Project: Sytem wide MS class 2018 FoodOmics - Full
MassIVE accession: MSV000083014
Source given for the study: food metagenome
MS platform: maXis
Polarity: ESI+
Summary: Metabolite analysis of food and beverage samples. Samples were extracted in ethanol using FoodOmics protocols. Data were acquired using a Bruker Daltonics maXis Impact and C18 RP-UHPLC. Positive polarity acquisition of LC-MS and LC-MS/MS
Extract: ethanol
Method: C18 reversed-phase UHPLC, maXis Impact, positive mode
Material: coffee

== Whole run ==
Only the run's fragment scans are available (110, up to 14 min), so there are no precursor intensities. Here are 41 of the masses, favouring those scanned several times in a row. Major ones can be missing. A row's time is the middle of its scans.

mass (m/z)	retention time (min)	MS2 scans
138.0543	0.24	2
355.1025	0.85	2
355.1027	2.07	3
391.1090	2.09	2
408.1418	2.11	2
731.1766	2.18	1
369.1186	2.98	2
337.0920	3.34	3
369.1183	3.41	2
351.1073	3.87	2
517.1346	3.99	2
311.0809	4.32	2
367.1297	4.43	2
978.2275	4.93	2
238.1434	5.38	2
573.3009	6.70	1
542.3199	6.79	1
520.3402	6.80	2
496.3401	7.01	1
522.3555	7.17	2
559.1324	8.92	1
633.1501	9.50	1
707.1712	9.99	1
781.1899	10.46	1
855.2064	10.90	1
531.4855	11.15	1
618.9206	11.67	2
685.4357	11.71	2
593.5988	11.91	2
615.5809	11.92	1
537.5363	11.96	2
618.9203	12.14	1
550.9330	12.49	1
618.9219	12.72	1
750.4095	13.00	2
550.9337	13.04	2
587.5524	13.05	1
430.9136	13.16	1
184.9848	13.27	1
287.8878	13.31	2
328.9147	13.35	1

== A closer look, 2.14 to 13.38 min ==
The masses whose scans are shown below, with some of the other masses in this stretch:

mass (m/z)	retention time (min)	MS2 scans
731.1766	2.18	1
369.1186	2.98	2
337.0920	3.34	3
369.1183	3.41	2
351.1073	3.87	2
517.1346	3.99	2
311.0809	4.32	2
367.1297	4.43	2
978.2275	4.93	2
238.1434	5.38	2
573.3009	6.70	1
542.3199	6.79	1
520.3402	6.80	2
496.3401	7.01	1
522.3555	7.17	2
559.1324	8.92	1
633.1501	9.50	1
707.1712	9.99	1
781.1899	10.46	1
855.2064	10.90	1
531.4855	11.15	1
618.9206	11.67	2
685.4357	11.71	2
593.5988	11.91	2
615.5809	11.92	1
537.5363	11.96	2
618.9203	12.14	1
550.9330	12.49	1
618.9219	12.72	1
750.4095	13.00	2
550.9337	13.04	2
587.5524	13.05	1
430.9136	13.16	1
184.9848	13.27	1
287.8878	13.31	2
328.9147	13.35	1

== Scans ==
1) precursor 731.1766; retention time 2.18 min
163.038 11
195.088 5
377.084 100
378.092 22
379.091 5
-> Tentative composition C32H36NaO18+.
Peak assignments: m/z 163.038 C9H7O3+

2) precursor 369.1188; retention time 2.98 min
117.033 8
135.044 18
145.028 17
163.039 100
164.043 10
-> Ion C17H21O9+, likely [M+H]+ of C17H20O9; structure open.
Peak assignments: m/z 163.039 C9H7O3+ | m/z 145.028 C9H5O2+ | m/z 135.044 C8H7O2+ | m/z 117.033 C8H5O+

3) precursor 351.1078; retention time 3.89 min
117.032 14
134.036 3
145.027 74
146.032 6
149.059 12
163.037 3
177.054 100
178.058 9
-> Ion formula C17H19O8+; adduct and structure open. Likely class: Cinnamic acids and derivatives.
Peak assignments: m/z 177.054 C10H9O3+ | m/z 149.059 C9H9O2+ | m/z 145.027 C9H5O2+ | m/z 117.032 C8H5O+

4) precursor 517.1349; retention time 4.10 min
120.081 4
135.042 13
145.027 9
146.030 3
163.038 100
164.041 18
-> Ion formula C25H25O12+; adduct and structure open. This scan alone may not settle the call.
Peak assignments: m/z 163.038 C9H7O3+

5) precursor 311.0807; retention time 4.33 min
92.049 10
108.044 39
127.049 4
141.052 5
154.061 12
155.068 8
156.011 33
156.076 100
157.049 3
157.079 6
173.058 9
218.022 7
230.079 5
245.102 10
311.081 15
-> [M+H]+ of C12H14N4O4S, probably Sulfadimethoxine, COc1cc(NS(=O)(=O)c2ccc(N)cc2)nc(OC)n1.
Possible structures for C12H14N4O4S [M+H]+ (probability): Sulfadimethoxine, COc1cc(NS(=O)(=O)c2ccc(N)cc2)nc(OC)n1, p=0.79 | sulphamoprine, COc1cc(OC)nc(NS(=O)(=O)c2ccc(N)cc2)n1, p=0.09 | Sulfadoxine, COc1ncnc(NS(=O)(=O)c2ccc(N)cc2)c1OC, p=0.05 | other, p=0.07
Peak assignments: m/z 311.081 precursor | m/z 245.102 C12H13N4O2+ | m/z 218.022 C6H8N3O4S+ (*S(=O)(=O)Nc1cc(OC)nc(OC)n1) | m/z 156.076 C6H10N3O2+ (*Nc1cc(OC)nc(OC)n1) | m/z 156.011 C6H6NO2S+ (*S(=O)(=O)c1ccc(N)cc1) | m/z 154.061 C6H8N3O2+ (*Nc1cc(OC)nc(OC)n1) | m/z 108.044 C6H6NO+ | m/z 92.049 C6H6N+ (*c1ccc(N)cc1)

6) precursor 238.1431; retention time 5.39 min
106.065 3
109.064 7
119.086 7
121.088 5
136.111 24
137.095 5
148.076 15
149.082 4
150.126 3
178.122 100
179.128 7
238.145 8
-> Ion C13H20NO3+, likely [M+H]+ of C13H19NO3; structure open.
Peak assignments: m/z 238.145 precursor | m/z 178.122 C11H16NO+ | m/z 148.076 C9H10NO+ | m/z 137.095 C9H13O+ | m/z 136.111 C9H14N+ | m/z 109.064 C7H9O+

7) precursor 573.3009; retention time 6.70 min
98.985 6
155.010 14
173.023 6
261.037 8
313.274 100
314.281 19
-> Probably LPI 16:0, C25H49O12P, as [M+H]+.
Peak assignments: m/z 313.274 C19H37O3+ | m/z 155.010 C3H8O5P+

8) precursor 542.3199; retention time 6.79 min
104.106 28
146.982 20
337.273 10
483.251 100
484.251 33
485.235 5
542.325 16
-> Ion formula C26H50NNaO7P+; adduct and structure open. This scan alone may not settle the call.

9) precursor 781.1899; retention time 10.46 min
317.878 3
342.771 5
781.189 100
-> Likely siloxane background ion. This scan alone may not settle the call.

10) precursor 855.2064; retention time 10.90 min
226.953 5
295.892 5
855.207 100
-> Likely siloxane background ion. This scan alone may not settle the call.

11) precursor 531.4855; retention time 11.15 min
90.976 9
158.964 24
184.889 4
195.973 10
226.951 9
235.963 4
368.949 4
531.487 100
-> Ion formula C32H64N2NaO2+; adduct and structure open. This ion alone may not settle the call.

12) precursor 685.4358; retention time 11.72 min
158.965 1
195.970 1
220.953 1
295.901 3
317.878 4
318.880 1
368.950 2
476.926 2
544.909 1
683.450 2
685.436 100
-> Ion formula C42H63NaO4P+; adduct and structure open. This ion alone may not settle the call.

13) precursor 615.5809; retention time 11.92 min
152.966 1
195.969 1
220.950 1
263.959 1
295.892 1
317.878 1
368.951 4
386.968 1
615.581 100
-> Ion formula C38H76N2NaO2+; adduct and structure open. This ion alone may not settle the call.

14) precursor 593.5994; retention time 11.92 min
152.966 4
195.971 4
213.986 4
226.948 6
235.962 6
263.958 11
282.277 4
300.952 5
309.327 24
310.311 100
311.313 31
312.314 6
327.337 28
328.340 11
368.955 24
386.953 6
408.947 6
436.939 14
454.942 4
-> Ion formula C38H77N2O2+; adduct and structure open. This scan alone may not settle the call.

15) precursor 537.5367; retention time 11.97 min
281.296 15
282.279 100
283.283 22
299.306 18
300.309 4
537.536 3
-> Tentatively N-[2-(hexadecanoylamino)ethyl]hexadecanamide, CCCCCCCCCCCCCCCC(=O)NCCNC(=O)CCCCCCCCCCCCCCC or a related isomer (C34H68N2O2, [M+H]+).
Peak assignments: m/z 537.536 precursor | m/z 299.306 C18H39N2O+ | m/z 282.279 C18H36NO+ | m/z 281.296 C18H37N2+

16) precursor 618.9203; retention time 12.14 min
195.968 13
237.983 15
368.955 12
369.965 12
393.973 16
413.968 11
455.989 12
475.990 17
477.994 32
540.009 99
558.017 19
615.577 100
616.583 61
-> Likely inorganic or metal-containing ion. This scan alone may not settle the call.

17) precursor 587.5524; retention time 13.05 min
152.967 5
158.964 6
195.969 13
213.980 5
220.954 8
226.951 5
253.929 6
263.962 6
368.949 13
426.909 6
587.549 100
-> Likely inorganic or metal-containing ion.

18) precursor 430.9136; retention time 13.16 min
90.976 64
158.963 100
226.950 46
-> Likely salt cluster ion.

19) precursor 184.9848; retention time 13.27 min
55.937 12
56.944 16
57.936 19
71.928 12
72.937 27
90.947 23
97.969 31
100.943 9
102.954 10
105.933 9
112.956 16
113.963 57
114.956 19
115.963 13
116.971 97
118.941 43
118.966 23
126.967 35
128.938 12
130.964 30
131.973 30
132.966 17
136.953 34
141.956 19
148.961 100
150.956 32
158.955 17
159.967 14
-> Likely inorganic or metal-containing ion.

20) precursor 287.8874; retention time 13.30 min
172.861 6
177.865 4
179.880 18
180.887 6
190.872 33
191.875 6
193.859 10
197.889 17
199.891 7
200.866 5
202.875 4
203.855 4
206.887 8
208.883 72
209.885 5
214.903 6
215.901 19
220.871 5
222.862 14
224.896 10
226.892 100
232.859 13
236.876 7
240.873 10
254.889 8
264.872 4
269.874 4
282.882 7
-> Likely inorganic or metal-containing ion.

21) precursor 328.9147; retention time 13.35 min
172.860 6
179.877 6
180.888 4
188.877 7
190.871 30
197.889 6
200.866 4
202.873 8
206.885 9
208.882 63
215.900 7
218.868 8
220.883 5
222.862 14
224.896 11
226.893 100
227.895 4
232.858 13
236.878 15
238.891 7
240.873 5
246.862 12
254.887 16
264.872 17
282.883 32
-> Likely inorganic or metal-containing ion.

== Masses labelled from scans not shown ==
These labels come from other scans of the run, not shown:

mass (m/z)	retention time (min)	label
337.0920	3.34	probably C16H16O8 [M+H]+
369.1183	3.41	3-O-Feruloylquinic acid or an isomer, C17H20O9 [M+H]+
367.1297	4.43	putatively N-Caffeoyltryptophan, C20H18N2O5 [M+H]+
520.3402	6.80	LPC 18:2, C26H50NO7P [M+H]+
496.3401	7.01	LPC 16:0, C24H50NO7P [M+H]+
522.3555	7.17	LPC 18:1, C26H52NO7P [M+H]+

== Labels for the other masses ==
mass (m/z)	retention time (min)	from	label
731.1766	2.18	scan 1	tentatively C32H36NaO18+
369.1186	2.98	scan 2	probably C17H20O9 [M+H]+
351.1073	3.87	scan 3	C17H19O8+
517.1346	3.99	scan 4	probably C25H25O12+
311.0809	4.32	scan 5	likely Sulfadimethoxine, C12H14N4O4S [M+H]+, often an added standard
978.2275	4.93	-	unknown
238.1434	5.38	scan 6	probably C13H19NO3 [M+H]+
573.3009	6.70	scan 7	likely LPI 16:0, C25H49O12P [M+H]+
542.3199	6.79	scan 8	probably C26H50NNaO7P+
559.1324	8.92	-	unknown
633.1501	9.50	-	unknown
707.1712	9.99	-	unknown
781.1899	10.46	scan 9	probably a siloxane background ion
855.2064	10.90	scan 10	probably a siloxane background ion
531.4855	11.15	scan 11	probably C32H64N2NaO2+
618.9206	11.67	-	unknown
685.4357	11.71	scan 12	probably C42H63NaO4P+
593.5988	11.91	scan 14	probably C38H77N2O2+
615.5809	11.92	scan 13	probably C38H76N2NaO2+
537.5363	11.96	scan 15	tentatively N-[2-(hexadecanoylamino)ethyl]hexadecanamide or an isomer, C34H68N2O2 [M+H]+, usually a lab contaminant
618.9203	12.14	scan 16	probably an inorganic or metal-containing ion
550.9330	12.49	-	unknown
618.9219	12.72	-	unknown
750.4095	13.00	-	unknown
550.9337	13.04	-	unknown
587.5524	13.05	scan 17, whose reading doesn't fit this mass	unknown
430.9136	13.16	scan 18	probably a salt cluster ion
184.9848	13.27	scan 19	probably an inorganic or metal-containing ion
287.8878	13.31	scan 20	probably an inorganic or metal-containing ion
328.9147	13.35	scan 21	probably an inorganic or metal-containing ion